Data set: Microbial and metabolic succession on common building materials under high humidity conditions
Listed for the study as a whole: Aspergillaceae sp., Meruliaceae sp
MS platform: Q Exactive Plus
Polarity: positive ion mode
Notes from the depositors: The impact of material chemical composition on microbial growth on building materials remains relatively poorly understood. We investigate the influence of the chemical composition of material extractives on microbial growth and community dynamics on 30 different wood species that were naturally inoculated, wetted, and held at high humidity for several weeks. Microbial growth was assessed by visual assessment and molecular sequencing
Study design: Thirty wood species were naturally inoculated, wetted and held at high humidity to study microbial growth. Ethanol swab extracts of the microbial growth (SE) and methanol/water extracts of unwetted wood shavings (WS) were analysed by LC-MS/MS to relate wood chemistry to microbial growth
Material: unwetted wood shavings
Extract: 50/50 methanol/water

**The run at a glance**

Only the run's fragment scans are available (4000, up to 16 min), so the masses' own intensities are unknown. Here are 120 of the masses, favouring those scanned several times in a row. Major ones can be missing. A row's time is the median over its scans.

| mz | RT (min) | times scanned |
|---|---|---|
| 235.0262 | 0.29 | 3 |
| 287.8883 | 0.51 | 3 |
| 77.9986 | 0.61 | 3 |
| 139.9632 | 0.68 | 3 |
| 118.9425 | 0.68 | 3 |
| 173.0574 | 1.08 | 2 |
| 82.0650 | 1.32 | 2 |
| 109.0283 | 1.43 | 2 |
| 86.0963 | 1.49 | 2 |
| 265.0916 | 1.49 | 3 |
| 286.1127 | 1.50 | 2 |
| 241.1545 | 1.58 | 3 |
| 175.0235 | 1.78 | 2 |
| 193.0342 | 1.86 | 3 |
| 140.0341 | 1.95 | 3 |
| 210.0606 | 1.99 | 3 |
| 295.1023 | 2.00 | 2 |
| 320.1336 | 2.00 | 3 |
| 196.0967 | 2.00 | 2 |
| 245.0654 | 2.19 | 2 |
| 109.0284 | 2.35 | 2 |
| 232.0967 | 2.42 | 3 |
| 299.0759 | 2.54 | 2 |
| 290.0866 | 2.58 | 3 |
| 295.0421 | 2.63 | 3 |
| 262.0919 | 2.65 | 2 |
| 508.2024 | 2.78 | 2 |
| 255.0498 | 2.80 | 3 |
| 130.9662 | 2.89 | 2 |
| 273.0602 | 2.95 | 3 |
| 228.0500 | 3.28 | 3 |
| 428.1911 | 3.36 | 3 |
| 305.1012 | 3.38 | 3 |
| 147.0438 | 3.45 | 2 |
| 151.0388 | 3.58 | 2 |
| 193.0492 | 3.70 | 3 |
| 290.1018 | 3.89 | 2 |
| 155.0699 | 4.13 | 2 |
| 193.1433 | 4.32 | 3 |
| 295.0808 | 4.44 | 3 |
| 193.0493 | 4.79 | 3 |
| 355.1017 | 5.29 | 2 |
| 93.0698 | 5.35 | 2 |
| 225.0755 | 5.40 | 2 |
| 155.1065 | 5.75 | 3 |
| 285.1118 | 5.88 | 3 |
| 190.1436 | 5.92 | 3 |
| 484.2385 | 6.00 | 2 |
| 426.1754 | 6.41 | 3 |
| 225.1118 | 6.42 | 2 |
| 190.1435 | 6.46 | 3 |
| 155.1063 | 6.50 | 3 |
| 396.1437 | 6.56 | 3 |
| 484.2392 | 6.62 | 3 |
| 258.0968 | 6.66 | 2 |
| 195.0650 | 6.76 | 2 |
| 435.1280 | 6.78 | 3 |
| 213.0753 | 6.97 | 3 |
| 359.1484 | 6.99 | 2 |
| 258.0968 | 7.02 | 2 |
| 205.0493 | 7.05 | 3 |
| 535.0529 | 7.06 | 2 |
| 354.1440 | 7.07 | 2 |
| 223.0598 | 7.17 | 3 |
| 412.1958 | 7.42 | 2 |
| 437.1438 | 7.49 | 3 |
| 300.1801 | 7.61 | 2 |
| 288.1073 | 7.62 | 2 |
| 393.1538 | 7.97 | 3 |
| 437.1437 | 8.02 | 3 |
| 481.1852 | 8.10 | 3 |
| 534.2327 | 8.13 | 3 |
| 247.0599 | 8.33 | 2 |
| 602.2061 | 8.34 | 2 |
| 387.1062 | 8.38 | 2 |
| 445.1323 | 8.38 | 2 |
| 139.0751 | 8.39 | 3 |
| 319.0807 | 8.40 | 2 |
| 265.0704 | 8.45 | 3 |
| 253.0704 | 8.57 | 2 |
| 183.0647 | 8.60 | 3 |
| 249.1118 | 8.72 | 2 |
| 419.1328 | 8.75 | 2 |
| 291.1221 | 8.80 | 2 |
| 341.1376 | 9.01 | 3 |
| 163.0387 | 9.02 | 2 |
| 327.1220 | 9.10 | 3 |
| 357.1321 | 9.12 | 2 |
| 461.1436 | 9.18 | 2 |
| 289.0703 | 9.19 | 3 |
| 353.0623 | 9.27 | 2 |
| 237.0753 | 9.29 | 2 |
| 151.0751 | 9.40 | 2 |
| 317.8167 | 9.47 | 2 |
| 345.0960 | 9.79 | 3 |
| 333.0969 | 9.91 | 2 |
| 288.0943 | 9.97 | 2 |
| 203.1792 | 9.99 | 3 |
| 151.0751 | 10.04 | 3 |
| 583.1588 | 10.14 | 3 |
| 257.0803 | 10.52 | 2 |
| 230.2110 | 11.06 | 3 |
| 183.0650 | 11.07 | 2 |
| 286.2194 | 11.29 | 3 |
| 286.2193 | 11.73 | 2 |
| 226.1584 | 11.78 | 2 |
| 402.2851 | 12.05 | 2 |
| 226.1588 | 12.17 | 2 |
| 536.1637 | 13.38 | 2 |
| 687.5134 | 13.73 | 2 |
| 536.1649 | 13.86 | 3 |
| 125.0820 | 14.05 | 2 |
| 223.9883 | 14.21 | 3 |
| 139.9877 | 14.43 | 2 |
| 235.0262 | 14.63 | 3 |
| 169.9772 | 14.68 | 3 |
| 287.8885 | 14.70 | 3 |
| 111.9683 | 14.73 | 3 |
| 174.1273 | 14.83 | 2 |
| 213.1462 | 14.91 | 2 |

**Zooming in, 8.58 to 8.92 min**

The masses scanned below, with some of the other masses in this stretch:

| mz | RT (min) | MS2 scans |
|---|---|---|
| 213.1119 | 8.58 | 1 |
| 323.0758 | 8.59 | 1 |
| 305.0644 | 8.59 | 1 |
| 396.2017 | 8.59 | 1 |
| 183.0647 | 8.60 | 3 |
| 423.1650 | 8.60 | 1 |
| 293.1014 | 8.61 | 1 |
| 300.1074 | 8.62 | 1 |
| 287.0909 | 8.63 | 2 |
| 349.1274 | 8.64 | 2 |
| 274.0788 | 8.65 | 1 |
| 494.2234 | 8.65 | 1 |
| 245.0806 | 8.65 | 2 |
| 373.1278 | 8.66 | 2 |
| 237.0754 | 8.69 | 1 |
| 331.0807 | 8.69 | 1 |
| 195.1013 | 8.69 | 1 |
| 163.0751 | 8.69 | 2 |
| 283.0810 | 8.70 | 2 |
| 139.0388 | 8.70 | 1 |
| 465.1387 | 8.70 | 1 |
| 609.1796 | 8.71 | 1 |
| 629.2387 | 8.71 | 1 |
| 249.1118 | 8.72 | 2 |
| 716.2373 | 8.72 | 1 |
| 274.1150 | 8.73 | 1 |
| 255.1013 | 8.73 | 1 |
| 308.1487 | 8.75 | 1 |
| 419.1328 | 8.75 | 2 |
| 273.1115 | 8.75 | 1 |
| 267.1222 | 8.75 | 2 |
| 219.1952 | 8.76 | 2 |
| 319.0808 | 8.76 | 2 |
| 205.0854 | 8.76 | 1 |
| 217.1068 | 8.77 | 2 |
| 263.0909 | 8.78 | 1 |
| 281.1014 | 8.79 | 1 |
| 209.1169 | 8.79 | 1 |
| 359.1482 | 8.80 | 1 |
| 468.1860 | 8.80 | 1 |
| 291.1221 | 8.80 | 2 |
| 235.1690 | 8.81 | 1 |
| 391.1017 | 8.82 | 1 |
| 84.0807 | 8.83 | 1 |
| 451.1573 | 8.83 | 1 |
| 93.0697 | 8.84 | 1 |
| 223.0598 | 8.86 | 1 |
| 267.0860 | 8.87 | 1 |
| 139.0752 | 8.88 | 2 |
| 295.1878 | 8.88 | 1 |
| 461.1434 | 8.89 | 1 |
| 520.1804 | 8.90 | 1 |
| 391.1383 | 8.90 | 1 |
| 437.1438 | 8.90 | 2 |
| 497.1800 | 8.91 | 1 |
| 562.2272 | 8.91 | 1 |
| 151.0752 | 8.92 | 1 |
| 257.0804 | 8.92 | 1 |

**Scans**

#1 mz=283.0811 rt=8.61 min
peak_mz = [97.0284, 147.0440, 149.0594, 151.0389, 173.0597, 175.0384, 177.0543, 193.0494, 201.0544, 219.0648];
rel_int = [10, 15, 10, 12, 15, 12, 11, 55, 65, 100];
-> Likely formula C13H14O7 ([M+H]+, ion C13H15O7+). Confidence 0.93.
Peak assignments:
  97.0284 C5H5O2+
  147.0440 C9H7O2+
  149.0594 C9H9O2+
  151.0389 C8H7O3+
  173.0597 C11H9O2+
  175.0384 C10H7O3+
  177.0543 C10H9O3+
  193.0494 C10H9O4+ (loss of C3H6O3)
  201.0544 C12H9O3+
  219.0648 C12H11O4+ (loss of CH2O2 + H2O)

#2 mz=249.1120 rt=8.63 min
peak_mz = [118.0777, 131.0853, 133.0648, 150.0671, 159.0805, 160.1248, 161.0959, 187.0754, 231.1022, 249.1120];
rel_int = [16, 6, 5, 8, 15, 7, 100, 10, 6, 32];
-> Composition C14H17O4+; not identified further. Confidence 0.99.
Peak assignments:
  118.0777 C9H10+•
  131.0853 C10H11+
  133.0648 C9H9O+
  159.0805 C11H11O+ (loss of C3H6O3)
  161.0959 C11H13O+ (loss of C3H4O3)
  187.0754 C12H11O2+ (loss of C2H6O2)
  231.1022 C14H15O3+ (loss of H2O)
  249.1120 C14H17O4+ (precursor)

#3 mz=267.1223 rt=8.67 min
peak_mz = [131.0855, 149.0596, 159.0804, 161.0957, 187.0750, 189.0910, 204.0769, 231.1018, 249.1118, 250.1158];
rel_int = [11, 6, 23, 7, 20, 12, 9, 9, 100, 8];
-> Likely formula C14H18O5 ([M+H]+, ion C14H19O5+). Confidence 0.93.
Peak assignments:
  131.0855 C10H11+
  149.0596 C9H9O2+
  159.0804 C11H11O+
  161.0957 C11H13O+
  187.0750 C12H11O2+
  189.0910 C12H13O2+ (loss of C2H6O3)
  231.1018 C14H15O3+ (loss of 2 H2O)
  249.1118 C14H17O4+ (loss of H2O)

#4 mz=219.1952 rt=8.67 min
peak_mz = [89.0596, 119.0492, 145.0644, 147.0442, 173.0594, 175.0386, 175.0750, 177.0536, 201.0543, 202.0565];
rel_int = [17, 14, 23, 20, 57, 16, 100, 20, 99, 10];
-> Best ion formula, uncertain: C12H27O3+. A better scan would help confirm this. Some main peaks are unassigned, so the spectrum may be mixed.

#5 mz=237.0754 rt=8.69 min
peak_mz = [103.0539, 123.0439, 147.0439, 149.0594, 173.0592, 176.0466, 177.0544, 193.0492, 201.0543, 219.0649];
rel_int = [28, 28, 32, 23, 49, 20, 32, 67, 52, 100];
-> Composition C12H13O5+; not identified further. Confidence 1.00.
Peak assignments:
  103.0539 C8H7+
  123.0439 C7H7O2+
  147.0439 C9H7O2+ (loss of C3H6O3)
  149.0594 C9H9O2+ (loss of C3H4O3)
  173.0592 C11H9O2+ (loss of CH2O2 + H2O)
  176.0466 C10H8O3+•
  177.0544 C10H9O3+ (loss of C2H4O2)
  193.0492 C10H9O4+ (loss of C2H4O)
  201.0543 C12H9O3+ (loss of 2 H2O)
  219.0649 C12H11O4+ (loss of H2O)

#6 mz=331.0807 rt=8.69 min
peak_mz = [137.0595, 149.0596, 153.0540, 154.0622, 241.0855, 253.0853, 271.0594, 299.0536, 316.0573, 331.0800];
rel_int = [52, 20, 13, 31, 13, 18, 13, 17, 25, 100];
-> Composition C17H15O7+; not identified further. Confidence 1.00.
Peak assignments:
  137.0595 C8H9O2+
  149.0596 C9H9O2+
  153.0540 C8H9O3+
  154.0622 C8H10O3+•
  241.0855 C15H13O3+ (loss of C2H2O4)
  253.0853 C16H13O3+ (loss of CH2O4)
  271.0594 C15H11O5+ (loss of C2H4O2)
  299.0536 C16H11O6+ (loss of CH4O)
  316.0573 C16H12O7+•
  331.0800 C17H15O7+ (precursor)

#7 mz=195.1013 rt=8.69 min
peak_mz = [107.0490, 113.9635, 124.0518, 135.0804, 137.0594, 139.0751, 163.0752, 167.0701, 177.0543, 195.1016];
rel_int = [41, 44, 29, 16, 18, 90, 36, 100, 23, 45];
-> Likely formula C11H14O3 ([M+H]+, ion C11H15O3+). Confidence 0.92.
Peak assignments:
  107.0490 C7H7O+ (loss of C4H8O2)
  124.0518 C7H8O2+•
  135.0804 C9H11O+ (loss of C2H4O2)
  137.0594 C8H9O2+ (loss of C3H6O)
  139.0751 C8H11O2+ (loss of C3H4O)
  163.0752 C10H11O2+ (loss of CH4O)
  167.0701 C9H11O3+ (loss of C2H4)
  195.1016 C11H15O3+ (precursor)
Possible structures for C11H14O3 [M+H]+ (probability):
  4,5-dimethoxy-2-[(E)-prop-1-enyl]phenol, CC=Cc1cc(OC)c(OC)cc1O 7%
  2,4-dimethoxy-6-[(E)-prop-1-enyl]phenol, CC=Cc1cc(OC)cc(OC)c1O 3%
  not listed 90%

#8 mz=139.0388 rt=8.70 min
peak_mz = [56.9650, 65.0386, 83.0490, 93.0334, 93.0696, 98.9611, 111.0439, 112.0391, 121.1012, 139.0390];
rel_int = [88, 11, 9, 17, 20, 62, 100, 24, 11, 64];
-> Composition C7H7O3+; not identified further.

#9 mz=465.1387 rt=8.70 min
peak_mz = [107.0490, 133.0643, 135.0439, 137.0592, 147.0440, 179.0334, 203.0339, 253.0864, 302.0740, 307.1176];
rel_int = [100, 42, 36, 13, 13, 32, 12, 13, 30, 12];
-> Likely formula C22H24O11 ([M+H]+, ion C22H25O11+). Confidence 0.94.
Peak assignments:
  107.0490 C7H7O+
  133.0643 C9H9O+
  135.0439 C8H7O2+
  137.0592 C8H9O2+
  147.0440 C9H7O2+
  179.0334 C9H7O4+
  203.0339 C11H7O4+
  253.0864 C16H13O3+
  307.1176 C16H19O6+

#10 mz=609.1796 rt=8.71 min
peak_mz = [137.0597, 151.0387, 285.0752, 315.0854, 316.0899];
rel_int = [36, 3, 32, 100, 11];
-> Composition C28H33O15+; not identified further. Confidence 0.98.
Peak assignments:
  137.0597 C8H9O2+
  285.0752 C16H13O5+
  315.0854 C17H15O6+
Possible structures for C28H32O15 [M+H]+ (probability):
  Kakkalide, COc1ccc(-c2coc3cc(OC4OC(COC5OCC(O)C(O)C5O)C(O)C(O)C4O)c(OC)c(O)c3c2=O)cc1 10%
  COc1ccc(-c2cc(=O)c3c(O)c(OC)c(OC4OC(COC5OCC(O)C(O)C5O)C(O)C(O)C4O)cc3o2)cc1 7%
  COc1ccc(-c2cc(=O)c3c(O)c(OC4OC(CO)C(O)C(O)C4OC4OCC(O)C(O)C4O)c(OC)cc3o2)cc1 4%
  not listed 79%

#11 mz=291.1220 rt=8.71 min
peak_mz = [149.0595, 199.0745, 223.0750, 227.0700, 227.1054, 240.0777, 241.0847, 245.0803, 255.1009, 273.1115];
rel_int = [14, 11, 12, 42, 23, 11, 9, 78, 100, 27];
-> Likely formula C16H18O5 ([M+H]+, ion C16H19O5+). Confidence 1.00.
Peak assignments:
  149.0595 C9H9O2+
  199.0745 C13H11O2+ (loss of C3H8O3)
  223.0750 C15H11O2+
  227.0700 C14H11O3+
  227.1054 C15H15O2+ (loss of CH2O2 + H2O)
  240.0777 C15H12O3+•
  241.0847 C15H13O3+
  245.0803 C14H13O4+ (loss of C2H6O)
  255.1009 C16H15O3+ (loss of 2 H2O)
  273.1115 C16H17O4+ (loss of H2O)

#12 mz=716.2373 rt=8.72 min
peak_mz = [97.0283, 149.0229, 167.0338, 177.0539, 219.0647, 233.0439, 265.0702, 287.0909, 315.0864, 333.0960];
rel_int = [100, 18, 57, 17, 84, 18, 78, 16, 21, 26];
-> Ranked ion formulas (unconfirmed): C31H42NO18+, score 0.73. Top candidate: [M+NH4]+ of C31H38O18. Assuming C31H42NO18+: fragment formulas: 333.0960 C17H17O7+, 315.0864 C17H15O6+, 287.0909 C16H15O5+, 265.0702 C13H13O6+, 233.0439 C12H9O5+, 219.0647 C12H11O4+, 177.0539 C10H9O3+, 167.0338 C8H7O4+, 149.0229 C8H5O3+, 97.0283 C5H5O2+. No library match.

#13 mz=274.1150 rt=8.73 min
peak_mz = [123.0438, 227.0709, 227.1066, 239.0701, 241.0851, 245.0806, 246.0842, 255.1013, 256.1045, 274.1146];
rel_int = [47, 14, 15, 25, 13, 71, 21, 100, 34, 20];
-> Likely formula C16H16O4 ([M+H]+, ion C16H17O4+). What was isolated is the M+1 isotope of that ion. Confidence 0.83.

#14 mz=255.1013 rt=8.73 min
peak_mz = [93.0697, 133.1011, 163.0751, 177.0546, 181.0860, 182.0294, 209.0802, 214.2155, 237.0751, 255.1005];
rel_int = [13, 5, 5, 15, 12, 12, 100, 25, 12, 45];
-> Composition C16H15O3+; not identified further. This ion alone may not settle the call. Some main peaks are unassigned, so the spectrum may be mixed.

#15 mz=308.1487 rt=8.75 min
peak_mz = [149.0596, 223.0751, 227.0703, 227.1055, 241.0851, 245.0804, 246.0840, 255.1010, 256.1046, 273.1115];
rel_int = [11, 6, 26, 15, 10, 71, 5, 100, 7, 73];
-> Appears at about the same time as scan 11, and the two masses fit one molecule, C16H18O5, as [M+H]+ there and [M+NH4]+ here. So this ion is probably C16H22NO5+.
Peak assignments:
  149.0596 C9H9O2+
  223.0751 C15H11O2+
  227.0703 C14H11O3+
  227.1055 C15H15O2+
  241.0851 C15H13O3+
  245.0804 C14H13O4+
  255.1010 C16H15O3+ (loss of 2 H2O + NH3)
  273.1115 C16H17O4+ (loss of H2O + NH3)

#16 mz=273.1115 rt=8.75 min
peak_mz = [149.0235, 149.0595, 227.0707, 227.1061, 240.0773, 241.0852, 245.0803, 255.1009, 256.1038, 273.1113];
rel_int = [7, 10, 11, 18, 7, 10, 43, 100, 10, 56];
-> Composition C16H17O4+; not identified further. Confidence 1.00.
Peak assignments:
  149.0235 C8H5O3+
  149.0595 C9H9O2+
  227.0707 C14H11O3+ (loss of C2H6O)
  227.1061 C15H15O2+ (loss of CH2O2)
  241.0852 C15H13O3+ (loss of CH4O)
  245.0803 C14H13O4+ (loss of C2H4)
  255.1009 C16H15O3+ (loss of H2O)
  273.1113 C16H17O4+ (precursor)

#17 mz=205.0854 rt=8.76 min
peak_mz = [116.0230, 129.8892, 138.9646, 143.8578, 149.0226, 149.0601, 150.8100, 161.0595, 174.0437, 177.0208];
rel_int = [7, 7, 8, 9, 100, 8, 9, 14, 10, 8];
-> Composition C12H13O3+; not identified further. Confidence 0.97.
Peak assignments:
  149.0226 C8H5O3+ (loss of C4H8)
  149.0601 C9H9O2+ (loss of C3H4O)
  161.0595 C10H9O2+ (loss of C2H4O)
Possible structures for C12H14O4 [M+H-H2O]+ (probability):
  Diethyl phthalate, CCOC(=O)c1ccccc1C(=O)OCC 24%
  Monobutyl phthalate, CCCCOC(=O)c1ccccc1C(=O)O 7%
  not listed 69%

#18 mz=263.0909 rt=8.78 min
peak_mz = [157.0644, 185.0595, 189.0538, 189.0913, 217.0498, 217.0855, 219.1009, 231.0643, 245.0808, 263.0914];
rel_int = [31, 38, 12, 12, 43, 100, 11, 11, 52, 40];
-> Composition C14H15O5+; not identified further. Confidence 0.99.
Peak assignments:
  157.0644 C11H9O+
  185.0595 C12H9O2+ (loss of C2H6O3)
  189.0538 C11H9O3+ (loss of C3H6O2)
  189.0913 C12H13O2+ (loss of C2H2O3)
  217.0498 C12H9O4+ (loss of C2H6O)
  217.0855 C13H13O3+ (loss of CH2O2)
  219.1009 C13H15O3+ (loss of CO2)
  231.0643 C13H11O4+ (loss of CH4O)
  245.0808 C14H13O4+ (loss of H2O)
  263.0914 C14H15O5+ (precursor)
Possible structures for C14H14O5 [M+H]+ (probability):
  COc1cc(C=CC(=O)C2CCOC2=O)ccc1O 9%
  C=C(C(=O)OC)C1Cc2cc(O)c(C(C)=O)cc2O1 5%
  not listed 86%

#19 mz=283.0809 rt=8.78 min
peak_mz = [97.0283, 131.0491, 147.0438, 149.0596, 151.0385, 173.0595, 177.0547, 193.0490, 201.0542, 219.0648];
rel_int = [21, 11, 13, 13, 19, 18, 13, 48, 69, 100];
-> Likely formula C13H14O7 ([M+H]+, ion C13H15O7+). Confidence 0.92.
Peak assignments:
  97.0283 C5H5O2+
  131.0491 C9H7O+
  147.0438 C9H7O2+
  149.0596 C9H9O2+
  151.0385 C8H7O3+
  173.0595 C11H9O2+
  177.0547 C10H9O3+
  193.0490 C10H9O4+ (loss of C3H6O3)
  201.0542 C12H9O3+
  219.0648 C12H11O4+ (loss of CH2O2 + H2O)

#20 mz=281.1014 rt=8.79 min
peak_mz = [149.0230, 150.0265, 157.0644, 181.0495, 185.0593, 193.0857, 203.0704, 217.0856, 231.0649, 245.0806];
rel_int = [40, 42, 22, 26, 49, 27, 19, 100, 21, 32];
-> Likely formula C14H16O6 ([M+H]+, ion C14H17O6+). Confidence 0.96.
Peak assignments:
  149.0230 C8H5O3+
  157.0644 C11H9O+
  181.0495 C9H9O4+
  185.0593 C12H9O2+
  193.0857 C11H13O3+ (loss of C3H4O3)
  203.0704 C12H11O3+ (loss of C2H6O3)
  217.0856 C13H13O3+ (loss of CH2O2 + H2O)
  231.0649 C13H11O4+
  245.0806 C14H13O4+ (loss of 2 H2O)
Possible structures for C14H16O6 [M+H]+ (probability):
  Zhepeiresinol, COc1cc(C2OCC3C(=O)OCC32)cc(OC)c1O 15%
  4-acetyl-5-(4-hydroxy-3,5-dimethoxyphenyl)oxolan-2-one, COc1cc(C2OC(=O)CC2C(C)=O)cc(OC)c1O 5%
  not listed 80%

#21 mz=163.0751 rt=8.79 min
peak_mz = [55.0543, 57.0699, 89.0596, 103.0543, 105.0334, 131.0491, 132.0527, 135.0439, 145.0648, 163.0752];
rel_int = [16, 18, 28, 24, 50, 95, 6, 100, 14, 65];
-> Composition C10H11O2+; not identified further. Confidence 1.00.
Peak assignments:
  55.0543 C4H7+
  103.0543 C8H7+ (loss of C2H4O2)
  105.0334 C7H5O+ (loss of C3H6O)
  131.0491 C9H7O+ (loss of CH4O)
  135.0439 C8H7O2+ (loss of C2H4)
  145.0648 C10H9O+ (loss of H2O)
  163.0752 C10H11O2+ (precursor)

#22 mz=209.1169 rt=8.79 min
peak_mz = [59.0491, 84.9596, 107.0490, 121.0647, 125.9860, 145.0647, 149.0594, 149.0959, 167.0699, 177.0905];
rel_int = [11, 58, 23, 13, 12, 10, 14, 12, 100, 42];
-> Composition C12H17O3+; not identified further. Confidence 1.00.
Peak assignments:
  59.0491 C3H7O+
  107.0490 C7H7O+
  121.0647 C8H9O+ (loss of C4H8O2)
  145.0647 C10H9O+
  149.0594 C9H9O2+ (loss of C3H8O)
  149.0959 C10H13O+ (loss of C2H4O2)
  167.0699 C9H11O3+ (loss of C3H6)
  177.0905 C11H13O2+ (loss of CH4O)

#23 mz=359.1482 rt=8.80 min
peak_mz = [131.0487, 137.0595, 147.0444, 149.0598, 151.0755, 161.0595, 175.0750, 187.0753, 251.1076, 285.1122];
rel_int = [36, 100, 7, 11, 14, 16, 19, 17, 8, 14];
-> Tentatively COc1cc(C(O)C(CO)Oc2ccc(C=CCO)cc2OC)ccc1O (C20H24O7, [M+H-H2O]+). Confidence 0.57.
Peak assignments:
  131.0487 C9H7O+
  137.0595 C8H9O2+
  147.0444 C9H7O2+
  149.0598 C9H9O2+
  151.0755 C9H11O2+
  161.0595 C10H9O2+
  175.0750 C11H11O2+
  187.0753 C12H11O2+
  285.1122 C17H17O4+ (loss of C3H6O2)
Possible structures for C20H24O7 [M+H-H2O]+ (probability):
  COc1cc(C(O)C(CO)Oc2ccc(C=CCO)cc2OC)ccc1O 57%
  not listed 43%

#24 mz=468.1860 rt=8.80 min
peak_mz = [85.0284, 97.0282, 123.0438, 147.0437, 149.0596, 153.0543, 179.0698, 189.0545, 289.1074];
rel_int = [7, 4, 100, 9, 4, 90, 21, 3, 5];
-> Likely formula C22H26O10 ([M+NH4]+, ion C22H30NO10+). Confidence 0.98.
Peak assignments:
  85.0284 C4H5O2+
  123.0438 C7H7O2+
  147.0437 C9H7O2+
  153.0543 C8H9O3+
  179.0698 C10H11O3+
  289.1074 C16H17O5+

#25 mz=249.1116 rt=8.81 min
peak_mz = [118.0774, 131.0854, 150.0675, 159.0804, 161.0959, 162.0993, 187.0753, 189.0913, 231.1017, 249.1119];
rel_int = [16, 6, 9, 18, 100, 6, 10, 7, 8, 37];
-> Elutes with scan 3, and the two masses fit one molecule, C14H18O5, as [M+H]+ there and [M+H-H2O]+ here. So this ion is probably C14H17O4+.
Peak assignments:
  118.0774 C9H10+•
  131.0854 C10H11+
  159.0804 C11H11O+ (loss of C3H6O3)
  161.0959 C11H13O+ (loss of C3H4O3)
  187.0753 C12H11O2+ (loss of C2H6O2)
  189.0913 C12H13O2+ (loss of C2H4O2)
  231.1017 C14H15O3+ (loss of H2O)
  249.1119 C14H17O4+ (precursor)

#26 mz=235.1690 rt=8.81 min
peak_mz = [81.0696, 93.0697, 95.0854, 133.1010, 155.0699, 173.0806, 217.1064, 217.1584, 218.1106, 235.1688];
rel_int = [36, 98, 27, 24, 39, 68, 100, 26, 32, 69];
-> Likely formula C15H22O2 ([M+H]+, ion C15H23O2+). Confidence 0.89.
Peak assignments:
  81.0696 C6H9+
  93.0697 C7H9+
  95.0854 C7H11+
  133.1010 C10H13+
  217.1584 C15H21O+ (loss of H2O)
  235.1688 C15H23O2+ (precursor)

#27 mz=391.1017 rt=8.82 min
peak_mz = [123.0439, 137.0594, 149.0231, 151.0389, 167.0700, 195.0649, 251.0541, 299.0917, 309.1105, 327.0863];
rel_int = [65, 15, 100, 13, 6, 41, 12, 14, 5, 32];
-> Composition C19H19O9+; not identified further. Confidence 0.96.
Peak assignments:
  123.0439 C7H7O2+
  137.0594 C8H9O2+
  149.0231 C8H5O3+
  151.0389 C8H7O3+
  167.0700 C9H11O3+
  195.0649 C10H11O4+
  251.0541 C12H11O6+
  299.0917 C17H15O5+ (loss of C2H4O4)
  327.0863 C18H15O6+ (loss of CH2O2 + H2O)

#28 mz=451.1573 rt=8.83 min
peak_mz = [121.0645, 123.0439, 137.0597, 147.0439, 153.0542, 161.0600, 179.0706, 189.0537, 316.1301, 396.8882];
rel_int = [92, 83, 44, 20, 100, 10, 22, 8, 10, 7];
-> Best ion formula, uncertain: C22H27O10+. Confidence 0.80.
Peak assignments:
  121.0645 C8H9O+
  123.0439 C7H7O2+
  137.0597 C8H9O2+
  147.0439 C9H7O2+
  153.0542 C8H9O3+
  161.0600 C10H9O2+
  179.0706 C10H11O3+
  189.0537 C11H9O3+

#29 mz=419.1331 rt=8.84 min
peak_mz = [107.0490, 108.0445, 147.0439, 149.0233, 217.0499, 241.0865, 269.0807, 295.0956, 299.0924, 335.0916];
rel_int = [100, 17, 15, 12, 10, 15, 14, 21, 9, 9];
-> Composition C21H23O9+; not identified further. Confidence 0.99.
Peak assignments:
  107.0490 C7H7O+
  147.0439 C9H7O2+
  149.0233 C8H5O3+
  217.0499 C12H9O4+
  241.0865 C15H13O3+
  269.0807 C16H13O4+
  295.0956 C18H15O4+
  299.0924 C17H15O5+
  335.0916 C20H15O5+

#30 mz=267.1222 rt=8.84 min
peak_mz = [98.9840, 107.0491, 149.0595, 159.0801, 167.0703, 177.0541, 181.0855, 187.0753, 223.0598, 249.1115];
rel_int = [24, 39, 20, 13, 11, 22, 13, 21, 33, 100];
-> Likely formula C14H18O5 ([M+H]+, ion C14H19O5+). Confidence 0.88.
Peak assignments:
  107.0491 C7H7O+
  149.0595 C9H9O2+
  159.0801 C11H11O+
  167.0703 C9H11O3+
  177.0541 C10H9O3+ (loss of C4H10O2)
  181.0855 C10H13O3+ (loss of C4H6O2)
  187.0753 C12H11O2+
  223.0598 C11H11O5+ (loss of C3H8)
  249.1115 C14H17O4+ (loss of H2O)

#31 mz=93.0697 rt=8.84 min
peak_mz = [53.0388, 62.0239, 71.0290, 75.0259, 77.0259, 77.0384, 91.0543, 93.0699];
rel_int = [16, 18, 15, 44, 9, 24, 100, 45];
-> Composition C7H9+; not identified further. Possibly formed in the source.

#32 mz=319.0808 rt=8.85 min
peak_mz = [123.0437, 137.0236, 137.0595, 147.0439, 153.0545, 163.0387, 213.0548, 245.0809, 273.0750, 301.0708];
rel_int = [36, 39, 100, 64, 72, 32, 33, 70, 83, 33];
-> Likely formula C16H14O7 ([M+H]+, ion C16H15O7+). Confidence 0.97.
Peak assignments:
  123.0437 C7H7O2+
  137.0236 C7H5O3+
  137.0595 C8H9O2+
  147.0439 C9H7O2+
  153.0545 C8H9O3+
  163.0387 C9H7O3+
  213.0548 C13H9O3+
  245.0809 C14H13O4+ (loss of C2H2O3)
  273.0750 C15H13O5+ (loss of CH2O2)
  301.0708 C16H13O6+ (loss of H2O)

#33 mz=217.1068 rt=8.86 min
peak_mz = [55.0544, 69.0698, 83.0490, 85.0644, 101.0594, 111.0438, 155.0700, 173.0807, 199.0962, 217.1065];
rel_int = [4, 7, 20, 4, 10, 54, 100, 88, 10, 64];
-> Composition C10H17O5+; not identified further. Confidence 0.99.
Peak assignments:
  69.0698 C5H9+
  83.0490 C5H7O+
  85.0644 C5H9O+
  101.0594 C5H9O2+
  111.0438 C6H7O2+
  155.0700 C8H11O3+ (loss of C2H6O2)
  173.0807 C8H13O4+ (loss of C2H4O)
  199.0962 C10H15O4+ (loss of H2O)
  217.1065 C10H17O5+ (precursor)

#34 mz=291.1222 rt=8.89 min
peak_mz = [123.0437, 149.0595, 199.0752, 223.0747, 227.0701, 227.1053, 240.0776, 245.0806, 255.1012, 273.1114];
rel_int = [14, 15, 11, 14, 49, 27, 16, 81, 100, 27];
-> Likely formula C16H18O5 ([M+H]+, ion C16H19O5+). Confidence 1.00.
Peak assignments:
  123.0437 C7H7O2+
  149.0595 C9H9O2+
  199.0752 C13H11O2+ (loss of C3H8O3)
  223.0747 C15H11O2+
  227.0701 C14H11O3+
  227.1053 C15H15O2+ (loss of CH2O2 + H2O)
  240.0776 C15H12O3+•
  245.0806 C14H13O4+ (loss of C2H6O)
  255.1012 C16H15O3+ (loss of 2 H2O)
  273.1114 C16H17O4+ (loss of H2O)

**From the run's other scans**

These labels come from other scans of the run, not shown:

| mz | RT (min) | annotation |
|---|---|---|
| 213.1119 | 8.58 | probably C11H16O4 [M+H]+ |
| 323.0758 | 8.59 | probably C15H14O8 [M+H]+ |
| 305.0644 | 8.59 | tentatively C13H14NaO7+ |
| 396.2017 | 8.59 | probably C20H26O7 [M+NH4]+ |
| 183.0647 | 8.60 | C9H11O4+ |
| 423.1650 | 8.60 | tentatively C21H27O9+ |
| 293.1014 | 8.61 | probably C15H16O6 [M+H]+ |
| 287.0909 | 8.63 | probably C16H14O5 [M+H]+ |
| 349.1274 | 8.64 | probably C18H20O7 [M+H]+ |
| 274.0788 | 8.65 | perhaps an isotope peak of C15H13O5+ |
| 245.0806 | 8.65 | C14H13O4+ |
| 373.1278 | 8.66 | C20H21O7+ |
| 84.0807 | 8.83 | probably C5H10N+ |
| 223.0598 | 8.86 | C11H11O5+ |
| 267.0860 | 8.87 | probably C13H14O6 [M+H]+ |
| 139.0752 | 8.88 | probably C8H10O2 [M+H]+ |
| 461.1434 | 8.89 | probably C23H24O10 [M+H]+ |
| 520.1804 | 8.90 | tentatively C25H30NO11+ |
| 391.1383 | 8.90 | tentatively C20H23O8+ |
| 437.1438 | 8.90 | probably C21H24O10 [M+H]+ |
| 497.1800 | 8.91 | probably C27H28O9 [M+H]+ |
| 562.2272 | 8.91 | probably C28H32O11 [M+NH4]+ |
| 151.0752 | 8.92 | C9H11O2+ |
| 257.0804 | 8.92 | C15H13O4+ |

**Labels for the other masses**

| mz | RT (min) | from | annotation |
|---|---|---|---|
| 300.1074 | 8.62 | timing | probably [M+NH4]+ of the molecule that gives 283.0810 (C13H14O7) |
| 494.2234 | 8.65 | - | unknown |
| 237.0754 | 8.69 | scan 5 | C12H13O5+ |
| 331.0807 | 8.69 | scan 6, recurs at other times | C17H15O7+ (perhaps background, or a peak's tail) |
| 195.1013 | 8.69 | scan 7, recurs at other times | probably C11H14O3 [M+H]+ (perhaps background, or a peak's tail) |
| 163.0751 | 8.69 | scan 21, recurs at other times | C10H11O2+ (perhaps background, or a peak's tail) |
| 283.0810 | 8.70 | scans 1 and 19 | probably C13H14O7 [M+H]+ |
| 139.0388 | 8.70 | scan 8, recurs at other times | probably C7H7O3+ (perhaps background, or a peak's tail) |
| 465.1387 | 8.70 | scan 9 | probably C22H24O11 [M+H]+ |
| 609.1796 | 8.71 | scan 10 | C28H33O15+ |
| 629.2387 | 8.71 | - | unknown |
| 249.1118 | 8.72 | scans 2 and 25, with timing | probably [M+H-H2O]+ of the molecule that gives 267.1222 (C14H18O5) |
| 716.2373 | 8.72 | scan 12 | unknown |
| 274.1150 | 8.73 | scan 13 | perhaps an isotope peak of C16H17O4+ |
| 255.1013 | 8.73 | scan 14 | probably C16H15O3+ (the spectrum may be mixed) |
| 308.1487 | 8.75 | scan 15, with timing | probably [M+NH4]+ of the molecule that gives 291.1221 (C16H18O5) |
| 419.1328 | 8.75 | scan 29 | C21H23O9+ |
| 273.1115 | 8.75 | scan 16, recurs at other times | C16H17O4+ (perhaps background, or a peak's tail) |
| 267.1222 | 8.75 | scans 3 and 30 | probably C14H18O5 [M+H]+ |
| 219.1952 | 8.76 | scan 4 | tentatively C12H27O3+ (the spectrum may be mixed) |
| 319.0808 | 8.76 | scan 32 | probably C16H14O7 [M+H]+ |
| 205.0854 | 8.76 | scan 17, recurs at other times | C12H13O3+ (perhaps background, or a peak's tail) |
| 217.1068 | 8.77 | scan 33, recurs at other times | C10H17O5+ (perhaps background, or a peak's tail) |
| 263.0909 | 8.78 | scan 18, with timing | probably [M+H-H2O]+ of the molecule that gives 281.1014 (C14H16O6) |
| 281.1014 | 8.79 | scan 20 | probably C14H16O6 [M+H]+ |
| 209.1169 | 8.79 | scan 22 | C12H17O3+ |
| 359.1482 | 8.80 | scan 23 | tentatively COc1cc(C(O)C(CO)Oc2ccc(C=CCO)cc2OC)ccc1O, C20H24O7 [M+H-H2O]+ |
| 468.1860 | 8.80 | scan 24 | probably C22H26O10 [M+NH4]+ |
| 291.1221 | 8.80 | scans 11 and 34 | probably C16H18O5 [M+H]+ |
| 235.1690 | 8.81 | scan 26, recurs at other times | probably C15H22O2 [M+H]+ (perhaps background, or a peak's tail) |
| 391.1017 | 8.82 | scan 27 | C19H19O9+ |
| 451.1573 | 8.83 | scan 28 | tentatively C22H27O10+ |
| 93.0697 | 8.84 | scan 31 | probably C7H9+ |
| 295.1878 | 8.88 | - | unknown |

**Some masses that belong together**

- At 8.70 min, 2 masses probably come from one molecule, C13H14O7: 283.0810 [M+H]+ and 300.1074 [M+NH4]+.
- At 8.75 min, 2 masses probably come from one molecule, C14H18O5: 267.1222 [M+H]+ and 249.1118 [M+H-H2O]+.
- At 8.79 min, 2 masses probably come from one molecule, C14H16O6: 281.1014 [M+H]+ and 263.0909 [M+H-H2O]+.
- At 8.80 min, 2 masses probably come from one molecule, C16H18O5: 291.1221 [M+H]+ and 308.1487 [M+NH4]+.